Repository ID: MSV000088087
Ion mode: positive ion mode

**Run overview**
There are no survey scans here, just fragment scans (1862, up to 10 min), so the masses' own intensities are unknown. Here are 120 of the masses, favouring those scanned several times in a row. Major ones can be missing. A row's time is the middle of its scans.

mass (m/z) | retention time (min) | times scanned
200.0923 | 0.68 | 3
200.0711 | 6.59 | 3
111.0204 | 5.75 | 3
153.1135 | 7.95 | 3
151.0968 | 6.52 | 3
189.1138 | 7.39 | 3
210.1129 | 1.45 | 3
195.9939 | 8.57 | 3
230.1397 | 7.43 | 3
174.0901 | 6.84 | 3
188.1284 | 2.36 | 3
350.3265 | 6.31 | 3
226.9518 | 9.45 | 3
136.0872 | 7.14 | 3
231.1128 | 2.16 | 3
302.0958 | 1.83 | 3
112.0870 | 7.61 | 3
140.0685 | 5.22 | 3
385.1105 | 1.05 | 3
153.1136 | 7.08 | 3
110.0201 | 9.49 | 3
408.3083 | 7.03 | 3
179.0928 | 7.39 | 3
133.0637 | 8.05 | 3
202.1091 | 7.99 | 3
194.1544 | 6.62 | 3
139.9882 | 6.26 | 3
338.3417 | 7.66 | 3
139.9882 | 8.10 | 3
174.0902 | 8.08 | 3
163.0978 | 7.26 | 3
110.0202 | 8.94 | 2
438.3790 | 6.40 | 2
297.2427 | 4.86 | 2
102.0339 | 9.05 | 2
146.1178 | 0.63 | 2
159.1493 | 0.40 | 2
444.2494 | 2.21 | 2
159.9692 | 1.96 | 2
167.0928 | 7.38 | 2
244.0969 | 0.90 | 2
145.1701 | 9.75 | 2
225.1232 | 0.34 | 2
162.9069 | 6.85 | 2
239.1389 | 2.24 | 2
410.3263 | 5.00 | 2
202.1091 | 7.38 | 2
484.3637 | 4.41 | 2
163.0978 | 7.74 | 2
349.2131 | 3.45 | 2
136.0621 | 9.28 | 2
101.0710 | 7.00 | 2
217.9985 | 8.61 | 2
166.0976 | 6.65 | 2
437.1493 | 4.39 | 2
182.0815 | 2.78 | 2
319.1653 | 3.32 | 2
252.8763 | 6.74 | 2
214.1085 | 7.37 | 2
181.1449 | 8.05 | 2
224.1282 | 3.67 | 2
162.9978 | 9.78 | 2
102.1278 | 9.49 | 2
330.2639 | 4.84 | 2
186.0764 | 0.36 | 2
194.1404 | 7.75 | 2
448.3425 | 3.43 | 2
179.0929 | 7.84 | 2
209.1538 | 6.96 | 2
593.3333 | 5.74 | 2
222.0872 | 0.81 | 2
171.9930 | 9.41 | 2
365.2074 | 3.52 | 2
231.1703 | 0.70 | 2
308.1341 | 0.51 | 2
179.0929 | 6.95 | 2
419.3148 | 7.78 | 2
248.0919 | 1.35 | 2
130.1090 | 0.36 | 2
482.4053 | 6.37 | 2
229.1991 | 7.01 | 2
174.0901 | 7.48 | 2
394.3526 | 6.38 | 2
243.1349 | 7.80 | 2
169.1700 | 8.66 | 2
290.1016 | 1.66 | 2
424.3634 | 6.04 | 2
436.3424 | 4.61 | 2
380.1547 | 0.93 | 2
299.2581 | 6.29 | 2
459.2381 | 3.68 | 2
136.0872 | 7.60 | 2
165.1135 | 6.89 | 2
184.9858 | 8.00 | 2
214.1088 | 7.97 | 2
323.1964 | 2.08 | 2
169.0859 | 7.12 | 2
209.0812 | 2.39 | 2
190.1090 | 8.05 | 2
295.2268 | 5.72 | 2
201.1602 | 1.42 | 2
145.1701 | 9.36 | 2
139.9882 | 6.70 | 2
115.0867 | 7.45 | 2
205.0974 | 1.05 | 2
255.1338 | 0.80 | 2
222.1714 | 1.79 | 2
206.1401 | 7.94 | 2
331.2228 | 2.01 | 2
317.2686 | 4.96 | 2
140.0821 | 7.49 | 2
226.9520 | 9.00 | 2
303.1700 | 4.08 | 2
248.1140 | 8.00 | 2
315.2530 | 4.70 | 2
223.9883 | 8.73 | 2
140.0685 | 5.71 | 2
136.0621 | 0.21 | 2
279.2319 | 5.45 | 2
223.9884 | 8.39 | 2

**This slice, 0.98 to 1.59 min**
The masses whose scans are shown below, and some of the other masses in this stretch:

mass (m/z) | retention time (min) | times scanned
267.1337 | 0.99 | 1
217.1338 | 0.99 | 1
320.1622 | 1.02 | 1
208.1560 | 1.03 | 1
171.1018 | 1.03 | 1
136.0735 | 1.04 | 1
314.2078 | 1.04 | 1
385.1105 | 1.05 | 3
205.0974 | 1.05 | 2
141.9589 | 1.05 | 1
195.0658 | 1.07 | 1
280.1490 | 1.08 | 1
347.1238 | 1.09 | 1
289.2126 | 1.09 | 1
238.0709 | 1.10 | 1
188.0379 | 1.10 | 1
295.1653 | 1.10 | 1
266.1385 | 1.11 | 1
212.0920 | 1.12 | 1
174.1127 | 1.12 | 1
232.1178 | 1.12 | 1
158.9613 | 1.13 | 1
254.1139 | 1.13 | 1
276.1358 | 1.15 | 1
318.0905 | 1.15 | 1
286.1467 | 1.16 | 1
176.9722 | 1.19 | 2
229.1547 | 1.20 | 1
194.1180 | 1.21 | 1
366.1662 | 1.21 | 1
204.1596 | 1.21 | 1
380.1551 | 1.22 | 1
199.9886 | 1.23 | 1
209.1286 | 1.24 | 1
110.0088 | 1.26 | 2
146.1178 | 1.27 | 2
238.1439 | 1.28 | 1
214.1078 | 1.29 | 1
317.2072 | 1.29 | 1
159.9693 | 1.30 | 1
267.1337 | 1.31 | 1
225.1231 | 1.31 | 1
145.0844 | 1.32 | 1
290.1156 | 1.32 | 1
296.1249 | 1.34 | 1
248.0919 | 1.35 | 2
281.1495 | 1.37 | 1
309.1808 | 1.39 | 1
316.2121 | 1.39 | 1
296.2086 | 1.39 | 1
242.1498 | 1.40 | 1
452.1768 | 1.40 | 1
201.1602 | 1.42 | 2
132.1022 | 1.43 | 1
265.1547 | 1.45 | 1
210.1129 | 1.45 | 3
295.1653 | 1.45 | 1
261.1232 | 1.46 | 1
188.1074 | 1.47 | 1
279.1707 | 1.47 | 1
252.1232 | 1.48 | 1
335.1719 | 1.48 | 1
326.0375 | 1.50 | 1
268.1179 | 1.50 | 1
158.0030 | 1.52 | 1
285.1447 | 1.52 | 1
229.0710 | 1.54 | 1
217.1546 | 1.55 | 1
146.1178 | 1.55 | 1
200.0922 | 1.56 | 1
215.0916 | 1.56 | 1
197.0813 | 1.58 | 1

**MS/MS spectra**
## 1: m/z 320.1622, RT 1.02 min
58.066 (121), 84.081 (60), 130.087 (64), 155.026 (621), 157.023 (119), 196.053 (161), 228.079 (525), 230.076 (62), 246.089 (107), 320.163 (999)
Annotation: Fragments with one fitting formula: 130.087 C6H12NO2+, 84.081 C5H10N+, 58.066 C3H8N+.

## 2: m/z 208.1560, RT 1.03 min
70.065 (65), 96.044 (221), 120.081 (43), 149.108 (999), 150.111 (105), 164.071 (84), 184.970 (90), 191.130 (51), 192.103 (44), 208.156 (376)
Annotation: Ion formula probably C10H18N5+. The call may need more than this one scan. Estimated probability 0.81.
Structure candidates for C10H17N5 [M+H]+, most likely first:
  2-[4-(pyridin-2-ylamino)butyl]guanidine, NC(N)=NCCCCNc1ccccn1 (0.12)
  something else (0.88)

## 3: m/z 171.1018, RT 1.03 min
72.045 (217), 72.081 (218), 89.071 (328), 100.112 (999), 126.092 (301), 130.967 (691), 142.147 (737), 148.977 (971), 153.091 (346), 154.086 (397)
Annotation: Precursor loses H2O to 153.091. Ion formula probably C9H15O3+. Some main peaks are unassigned, so the spectrum may be mixed.

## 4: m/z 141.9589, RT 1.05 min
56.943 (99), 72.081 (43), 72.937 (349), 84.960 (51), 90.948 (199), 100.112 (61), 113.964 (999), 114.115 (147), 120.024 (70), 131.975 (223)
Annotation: Reads as inorganic or metal-containing ion. Estimated probability 0.80.

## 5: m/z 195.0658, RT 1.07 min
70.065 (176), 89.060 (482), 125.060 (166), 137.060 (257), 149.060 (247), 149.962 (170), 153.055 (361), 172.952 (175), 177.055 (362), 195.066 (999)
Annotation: Precursor loses H2O to 177.055, C2H2O to 153.055, CH2O2 to 149.060. Fragments with one fitting formula: 153.055 C8H9O3+, 137.060 C8H9O2+, 125.060 C7H9O2+, 89.060 C4H9O2+.

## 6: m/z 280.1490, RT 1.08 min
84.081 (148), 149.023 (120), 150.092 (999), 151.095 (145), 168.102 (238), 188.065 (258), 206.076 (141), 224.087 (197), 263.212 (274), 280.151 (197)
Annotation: Precursor loses C4H8 to 224.087. Fragments with one fitting formula: 150.092 C9H12NO+, 84.081 C5H10N+.

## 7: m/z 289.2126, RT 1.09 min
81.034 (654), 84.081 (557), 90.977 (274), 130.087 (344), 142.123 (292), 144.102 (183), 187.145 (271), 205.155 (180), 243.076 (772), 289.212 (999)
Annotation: Fragments: 142.123 C8H16NO+, 130.087 C6H12NO2+, 84.081 C5H10N+, 81.034 C5H5O+. Ion C14H29N2O4+, likely [M+H]+ of C14H28N2O4; structure open. Estimated probability 0.79.

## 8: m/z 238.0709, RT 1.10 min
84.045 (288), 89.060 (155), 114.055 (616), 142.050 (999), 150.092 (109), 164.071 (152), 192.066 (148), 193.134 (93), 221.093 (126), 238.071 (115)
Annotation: Precursor loses CH2O2 to 192.066, C2H2O3 to 164.071. Tentatively O=C(CN1C(=O)CCC1C(=O)O)c1ccco1 (C11H11NO5, [M+H]+). Estimated probability 0.66.
Structure candidates for C11H11NO5 [M+H]+, most likely first:
  O=C(CN1C(=O)CCC1C(=O)O)c1ccco1 (0.66)
  something else (0.34)

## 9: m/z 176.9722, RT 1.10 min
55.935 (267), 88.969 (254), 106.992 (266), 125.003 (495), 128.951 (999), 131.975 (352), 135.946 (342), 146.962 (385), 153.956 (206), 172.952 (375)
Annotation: Reads as inorganic or metal-containing ion. Estimated probability 0.80.

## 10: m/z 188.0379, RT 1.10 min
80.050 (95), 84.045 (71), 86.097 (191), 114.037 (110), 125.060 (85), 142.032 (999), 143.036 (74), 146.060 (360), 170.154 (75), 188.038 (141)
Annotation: Precursor loses CH2O2 to 142.032, C2H2O3 to 114.037. Fragments: 142.032 C6H8NOS+, 125.060 C7H9O2+, 114.037 C5H8NS+, 84.045 C4H6NO+, 80.050 C5H6N+. Tentatively O=C(O)C1CSC2CCC(=O)N21 (C7H9NO3S, [M+H]+). Estimated probability 0.56.
Structure candidates for C7H9NO3S [M+H]+, most likely first:
  O=C(O)C1CSC2CCC(=O)N21 (0.56)
  something else (0.44)

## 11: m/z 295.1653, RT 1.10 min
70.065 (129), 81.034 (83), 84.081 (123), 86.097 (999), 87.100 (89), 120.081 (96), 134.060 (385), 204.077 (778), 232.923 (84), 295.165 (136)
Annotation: Ion formula probably C15H23N2O4+. Estimated probability 0.65.

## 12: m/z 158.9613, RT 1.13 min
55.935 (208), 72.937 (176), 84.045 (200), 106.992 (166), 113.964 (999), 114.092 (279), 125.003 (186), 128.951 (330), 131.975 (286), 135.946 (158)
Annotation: Reads as salt cluster ion. Estimated probability 0.80.

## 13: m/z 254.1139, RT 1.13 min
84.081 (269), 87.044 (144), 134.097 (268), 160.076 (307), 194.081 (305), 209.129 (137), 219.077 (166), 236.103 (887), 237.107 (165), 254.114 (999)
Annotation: Precursor loses H2O to 236.103, H2O + NH3 to 219.077. Ion formula probably C11H16N3O4+. Estimated probability 0.53.

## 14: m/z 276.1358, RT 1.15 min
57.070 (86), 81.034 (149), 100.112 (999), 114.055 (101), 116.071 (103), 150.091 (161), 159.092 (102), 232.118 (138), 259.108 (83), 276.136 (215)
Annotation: Fragments with one fitting formula: 150.091 C9H12NO+, 116.071 C5H10NO2+, 100.112 C6H14N+, 81.034 C5H5O+. Candidate ion formulas, none certain: C12H23NO4P+ 0.70. Top candidate: [M+H]+ of C12H22NO4P.

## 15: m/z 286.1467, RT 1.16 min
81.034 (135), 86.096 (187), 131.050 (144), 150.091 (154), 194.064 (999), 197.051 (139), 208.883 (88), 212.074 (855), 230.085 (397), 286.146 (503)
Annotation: Precursor loses C4H8 to 230.085. Assigned product ions: 230.085 C10H16NO3S+, 212.074 C10H14NO2S+, 86.096 C5H12N+. Ion C14H24NO3S+, likely [M+H]+ of C14H23NO3S; structure open. Estimated probability 0.80.

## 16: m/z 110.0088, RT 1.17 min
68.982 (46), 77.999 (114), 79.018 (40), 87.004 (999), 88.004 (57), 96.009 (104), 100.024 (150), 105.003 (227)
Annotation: Reads as magnesium adduct ion (MgC3H4NO2+). Estimated probability 0.94.

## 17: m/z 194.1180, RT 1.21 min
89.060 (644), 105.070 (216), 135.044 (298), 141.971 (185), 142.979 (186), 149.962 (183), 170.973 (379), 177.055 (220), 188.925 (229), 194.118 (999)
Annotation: Precursor loses C3H9N to 135.044. Ion formula probably C11H16NO2+. This scan alone may not settle the call.

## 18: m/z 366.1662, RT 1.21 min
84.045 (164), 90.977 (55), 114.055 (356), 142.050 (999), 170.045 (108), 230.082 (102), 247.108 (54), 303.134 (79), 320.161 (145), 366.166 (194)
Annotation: Precursor loses CH2O2 to 320.161. Ion C17H24N3O6+, likely [M+H]+ of C17H23N3O6; structure open. This scan alone may not settle the call. Estimated probability 0.82.

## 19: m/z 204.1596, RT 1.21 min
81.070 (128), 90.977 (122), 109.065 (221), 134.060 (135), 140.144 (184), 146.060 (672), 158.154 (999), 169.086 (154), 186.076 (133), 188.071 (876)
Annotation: Precursor loses CH2O2 to 158.154, CH2O2 + H2O to 140.144. Composition C10H22NO3+; not identified further. This scan alone may not settle the call. Some main peaks are unassigned, so the spectrum may be mixed.

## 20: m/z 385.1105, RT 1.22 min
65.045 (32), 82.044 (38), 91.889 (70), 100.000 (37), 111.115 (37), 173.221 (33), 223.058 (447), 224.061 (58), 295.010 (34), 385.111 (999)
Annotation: Precursor loses C6H10O5 to 223.058. Ion formula probably C15H22NaO10+. Estimated probability 0.56.

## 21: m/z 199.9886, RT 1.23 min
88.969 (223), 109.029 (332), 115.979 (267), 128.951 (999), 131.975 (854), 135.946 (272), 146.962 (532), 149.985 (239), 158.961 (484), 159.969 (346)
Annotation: Reads as inorganic or metal-containing ion. Estimated probability 0.80.

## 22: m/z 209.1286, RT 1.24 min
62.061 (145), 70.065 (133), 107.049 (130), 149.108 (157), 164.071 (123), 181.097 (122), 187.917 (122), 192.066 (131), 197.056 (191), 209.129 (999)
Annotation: Precursor loses C2H4 to 181.097, C2H7N to 164.071, C2H4O2 to 149.108. Composition C11H17N2O2+; not identified further. This scan alone may not settle the call. Estimated probability 0.93.

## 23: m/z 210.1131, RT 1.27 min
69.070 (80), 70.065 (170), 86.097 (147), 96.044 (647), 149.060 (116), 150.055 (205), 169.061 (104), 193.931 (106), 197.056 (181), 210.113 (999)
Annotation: Ion formula probably C11H16NO3+. Estimated probability 0.63.

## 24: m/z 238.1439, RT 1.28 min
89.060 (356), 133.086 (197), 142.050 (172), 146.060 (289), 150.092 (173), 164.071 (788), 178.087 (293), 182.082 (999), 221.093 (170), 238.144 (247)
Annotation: Precursor loses C4H8 to 182.082. Ion C13H20NO3+, likely [M+H]+ of C13H19NO3; structure open. Estimated probability 0.85.
Structure candidates for C13H19NO3 [M+H]+, most likely first:
  CC(C)(C)NCC(=O)c1ccc(O)c(CO)c1 (0.18)
  something else (0.82)

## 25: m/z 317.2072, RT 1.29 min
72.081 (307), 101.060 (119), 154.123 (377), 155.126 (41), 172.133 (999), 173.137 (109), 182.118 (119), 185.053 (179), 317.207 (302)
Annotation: Ion C15H29N2O5+, likely [M+H]+ of C15H28N2O5; structure open. Estimated probability 0.96.
Structure candidates for C15H28N2O5 [M+H]+, most likely first:
  CCC(O)CC(=O)NC(C(=O)NC(C(=O)O)C(C)C)C(C)C (in silico) (0.12)
  something else (0.88)

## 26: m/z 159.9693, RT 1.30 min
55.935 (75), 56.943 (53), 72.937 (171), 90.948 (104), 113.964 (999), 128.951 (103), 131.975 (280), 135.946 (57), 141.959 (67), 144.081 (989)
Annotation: Reads as inorganic or metal-containing ion. Estimated probability 0.80.

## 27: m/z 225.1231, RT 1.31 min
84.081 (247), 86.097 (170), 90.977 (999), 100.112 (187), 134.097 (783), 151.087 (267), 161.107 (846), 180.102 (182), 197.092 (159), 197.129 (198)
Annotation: Precursor loses CO to 197.129, C2H4 to 197.092, CH3NO to 180.102, CH2O2 + H2O to 161.107. Composition C11H17N2O3+; not identified further. This scan alone may not settle the call. Estimated probability 0.96.

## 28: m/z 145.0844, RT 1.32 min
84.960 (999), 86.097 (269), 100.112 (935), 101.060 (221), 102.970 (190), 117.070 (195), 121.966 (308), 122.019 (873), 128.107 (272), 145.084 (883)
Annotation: Fragments with one fitting formula: 101.060 C5H9O2+.

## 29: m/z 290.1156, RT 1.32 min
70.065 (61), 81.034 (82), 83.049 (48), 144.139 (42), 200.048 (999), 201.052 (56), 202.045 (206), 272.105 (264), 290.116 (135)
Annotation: Precursor loses H2O to 272.105. Candidate ion formulas, none certain: C12H21NO5P+ 0.85; C13H21ClNO4+ 0.08. Top candidate: [M+H]+ of C12H20NO5P. Assuming C12H21NO5P+: assigned ions: 272.105 C12H19NO4P+, 200.048 C8H11NO3P+, 81.034 C5H5O+, 70.065 C4H8N+.

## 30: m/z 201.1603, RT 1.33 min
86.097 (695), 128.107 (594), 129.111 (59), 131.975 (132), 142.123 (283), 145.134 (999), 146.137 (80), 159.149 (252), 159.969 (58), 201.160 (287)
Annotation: Peaks explained: 145.134 C7H17N2O+, 86.097 C5H12N+. C10H20N2O2, [M+H]+, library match (level 2). SMILES CCC(=O)NCCCCCNC(C)=O

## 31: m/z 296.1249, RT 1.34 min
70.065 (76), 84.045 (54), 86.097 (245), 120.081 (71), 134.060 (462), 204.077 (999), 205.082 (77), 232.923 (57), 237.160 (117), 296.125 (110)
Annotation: Fragments with one fitting formula: 120.081 C8H10N+, 86.097 C5H12N+, 84.045 C4H6NO+, 70.065 C4H8N+.

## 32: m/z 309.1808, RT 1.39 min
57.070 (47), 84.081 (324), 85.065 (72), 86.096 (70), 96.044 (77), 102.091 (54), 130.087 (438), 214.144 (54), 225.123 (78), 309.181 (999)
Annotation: Ion formula probably C16H25N2O4+. Estimated probability 0.64.

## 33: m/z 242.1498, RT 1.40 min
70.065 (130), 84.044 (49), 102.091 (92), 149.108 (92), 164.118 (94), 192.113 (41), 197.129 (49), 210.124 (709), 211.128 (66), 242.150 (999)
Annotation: Composition C11H20N3O3+; not identified further. Estimated probability 0.96.

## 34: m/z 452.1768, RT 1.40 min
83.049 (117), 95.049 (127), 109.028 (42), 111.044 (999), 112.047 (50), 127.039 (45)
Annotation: Ion C18H30NO12+, likely [M+NH4]+ of C18H26O12; structure open. Estimated probability 0.98.

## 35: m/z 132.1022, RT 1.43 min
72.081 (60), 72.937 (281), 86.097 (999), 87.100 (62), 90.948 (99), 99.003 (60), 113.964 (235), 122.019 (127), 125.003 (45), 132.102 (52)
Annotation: Composition C6H14NO2+; not identified further. Estimated probability 1.00. Likely class: Carboxylic acids and derivatives. May be an in-source fragment.

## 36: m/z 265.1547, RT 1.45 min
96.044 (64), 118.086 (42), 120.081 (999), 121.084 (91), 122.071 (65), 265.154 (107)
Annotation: Phenylalanylvaline, C14H20N2O3, [M+H]+, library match (level 2). SMILES c1ccccc1CC(N)C(=O)NC(C(=O)O)C(C)C

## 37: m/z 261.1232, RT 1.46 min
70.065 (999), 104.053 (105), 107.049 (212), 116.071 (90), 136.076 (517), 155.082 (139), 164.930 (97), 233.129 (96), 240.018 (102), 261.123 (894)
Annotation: [M+H]+ of C14H16N2O3: cyclo(tyrosyl-prolyl), O=C1NC(Cc2ccc(O)cc2)C(=O)N2CCCC12, or an isomer much like it. Estimated probability 0.95. Likely class: Carboxylic acids and derivatives.

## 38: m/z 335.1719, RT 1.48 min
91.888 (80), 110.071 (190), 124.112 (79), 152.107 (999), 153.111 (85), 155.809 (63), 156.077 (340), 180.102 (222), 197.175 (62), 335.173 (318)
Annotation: Ion C16H23N4O4+, likely [M+H]+ of C16H22N4O4; structure open. Estimated probability 0.78.
Structure candidates for C16H22N4O4 [M+H]+, most likely first:
  CCC=CC(=O)N1CCCC1C(=O)NC(Cc1cnc[nH]1)C(=O)O (in silico) (0.10)
  something else (0.90)

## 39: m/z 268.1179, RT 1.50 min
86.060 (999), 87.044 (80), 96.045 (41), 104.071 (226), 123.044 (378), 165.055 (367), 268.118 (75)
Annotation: Fragment formulas: 165.055 C9H9O3+, 123.044 C7H7O2+, 104.071 C4H10NO2+, 96.045 C5H6NO+, 87.044 C4H7O2+, 86.060 C4H8NO+. Ion C13H18NO5+, likely [M+H]+ of C13H17NO5; structure open. Estimated probability 0.99. Likely class: Carboxylic acids and derivatives.
Structure candidates for C13H17NO5 [M+H]+, most likely first:
  O=C(O)CCCNC(=O)CCc1ccc(O)c(O)c1 (in silico) (0.22)
  something else (0.78)

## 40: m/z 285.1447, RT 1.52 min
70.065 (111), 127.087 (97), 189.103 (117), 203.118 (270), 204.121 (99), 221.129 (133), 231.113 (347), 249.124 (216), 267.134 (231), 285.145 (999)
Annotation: Ion C13H21N2O5+, likely [M+H]+ of C13H20N2O5; structure open. Estimated probability 0.83.

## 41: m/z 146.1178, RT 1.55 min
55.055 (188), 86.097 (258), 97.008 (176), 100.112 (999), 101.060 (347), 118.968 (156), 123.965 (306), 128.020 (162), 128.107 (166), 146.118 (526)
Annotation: Peaks explained: 101.060 C5H9O2+, 100.112 C6H14N+. Composition C7H16NO2+; not identified further. Estimated probability 0.99.

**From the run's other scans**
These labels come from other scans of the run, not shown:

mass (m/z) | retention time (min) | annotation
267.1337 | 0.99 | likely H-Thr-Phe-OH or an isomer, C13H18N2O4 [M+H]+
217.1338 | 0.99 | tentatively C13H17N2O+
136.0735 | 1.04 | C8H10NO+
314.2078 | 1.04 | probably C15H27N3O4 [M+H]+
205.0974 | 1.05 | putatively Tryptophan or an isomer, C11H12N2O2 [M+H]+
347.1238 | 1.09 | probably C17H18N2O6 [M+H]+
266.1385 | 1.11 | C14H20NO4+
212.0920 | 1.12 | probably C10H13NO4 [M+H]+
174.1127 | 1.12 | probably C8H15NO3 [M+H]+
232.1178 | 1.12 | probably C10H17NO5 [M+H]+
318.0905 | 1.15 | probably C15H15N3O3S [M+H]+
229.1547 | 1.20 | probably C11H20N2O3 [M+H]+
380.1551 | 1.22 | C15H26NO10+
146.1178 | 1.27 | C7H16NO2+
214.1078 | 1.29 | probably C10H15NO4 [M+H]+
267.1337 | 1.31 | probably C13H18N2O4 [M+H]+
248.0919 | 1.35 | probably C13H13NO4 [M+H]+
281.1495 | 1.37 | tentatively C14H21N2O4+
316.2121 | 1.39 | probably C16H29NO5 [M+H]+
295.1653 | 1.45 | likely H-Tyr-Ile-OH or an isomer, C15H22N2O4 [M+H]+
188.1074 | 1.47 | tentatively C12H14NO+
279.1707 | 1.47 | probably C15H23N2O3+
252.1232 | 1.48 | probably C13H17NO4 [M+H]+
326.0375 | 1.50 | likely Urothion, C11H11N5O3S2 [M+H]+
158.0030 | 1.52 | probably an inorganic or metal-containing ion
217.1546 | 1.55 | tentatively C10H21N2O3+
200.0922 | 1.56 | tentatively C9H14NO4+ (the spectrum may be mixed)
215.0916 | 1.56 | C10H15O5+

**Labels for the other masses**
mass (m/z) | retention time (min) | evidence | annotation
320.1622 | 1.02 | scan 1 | no label
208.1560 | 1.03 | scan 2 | tentatively C10H18N5+
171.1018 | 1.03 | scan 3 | tentatively C9H15O3+ (the spectrum may be mixed)
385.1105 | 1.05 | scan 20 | tentatively C15H22NaO10+
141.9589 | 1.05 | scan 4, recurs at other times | probably an inorganic or metal-containing ion (perhaps background, or a peak's tail)
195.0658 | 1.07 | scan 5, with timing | probably [M+H-NH3]+ of the molecule that gives 212.0920 (C10H13NO4)
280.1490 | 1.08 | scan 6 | no label
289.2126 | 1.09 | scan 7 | probably C14H28N2O4 [M+H]+
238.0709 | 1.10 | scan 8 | tentatively O=C(CN1C(=O)CCC1C(=O)O)c1ccco1, C11H11NO5 [M+H]+
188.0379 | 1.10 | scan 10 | tentatively O=C(O)C1CSC2CCC(=O)N21, C7H9NO3S [M+H]+
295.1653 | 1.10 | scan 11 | tentatively C15H23N2O4+
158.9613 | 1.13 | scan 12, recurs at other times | probably a salt cluster ion (perhaps background, or a peak's tail)
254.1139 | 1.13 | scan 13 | tentatively C11H16N3O4+
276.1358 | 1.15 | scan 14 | no label
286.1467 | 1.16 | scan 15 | probably C14H23NO3S [M+H]+
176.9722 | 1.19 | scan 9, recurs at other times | probably an inorganic or metal-containing ion (perhaps background, or a peak's tail)
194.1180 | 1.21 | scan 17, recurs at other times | tentatively C11H16NO2+ (perhaps background, or a peak's tail)
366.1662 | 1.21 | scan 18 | probably C17H23N3O6 [M+H]+
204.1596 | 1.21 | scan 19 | probably C10H22NO3+ (the spectrum may be mixed)
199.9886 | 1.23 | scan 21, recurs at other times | probably an inorganic or metal-containing ion (perhaps background, or a peak's tail)
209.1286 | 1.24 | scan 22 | probably C11H17N2O2+
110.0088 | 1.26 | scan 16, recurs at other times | probably a magnesium adduct ion (perhaps background, or a peak's tail)
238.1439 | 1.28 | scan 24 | probably C13H19NO3 [M+H]+
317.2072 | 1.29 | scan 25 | probably C15H28N2O5 [M+H]+
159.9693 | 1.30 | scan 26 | probably an inorganic or metal-containing ion
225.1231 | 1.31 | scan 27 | probably C11H17N2O3+
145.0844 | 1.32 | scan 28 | no label
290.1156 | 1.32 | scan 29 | no label
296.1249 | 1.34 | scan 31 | no label
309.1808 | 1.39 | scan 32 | tentatively C16H25N2O4+
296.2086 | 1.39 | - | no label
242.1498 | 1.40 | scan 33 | C11H20N3O3+
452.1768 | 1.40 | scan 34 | probably C18H26O12 [M+NH4]+
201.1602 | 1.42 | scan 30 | putatively CCC(=O)NCCCCCNC(C)=O, C10H20N2O2 [M+H]+
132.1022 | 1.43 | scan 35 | C6H14NO2+
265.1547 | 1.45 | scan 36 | putatively Phenylalanylvaline, C14H20N2O3 [M+H]+
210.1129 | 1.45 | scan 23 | tentatively C11H16NO3+
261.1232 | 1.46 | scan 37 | cyclo(tyrosyl-prolyl) or an isomer, C14H16N2O3 [M+H]+
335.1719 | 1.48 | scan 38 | probably C16H22N4O4 [M+H]+
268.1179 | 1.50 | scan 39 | probably C13H17NO5 [M+H]+
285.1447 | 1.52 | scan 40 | probably C13H20N2O5 [M+H]+
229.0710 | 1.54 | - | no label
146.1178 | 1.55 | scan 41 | C7H16NO2+
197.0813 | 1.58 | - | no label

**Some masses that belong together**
- At 1.12 min, 2 masses probably come from one molecule, C10H13NO4: 212.0920 [M+H]+ and 195.0658 [M+H-NH3]+.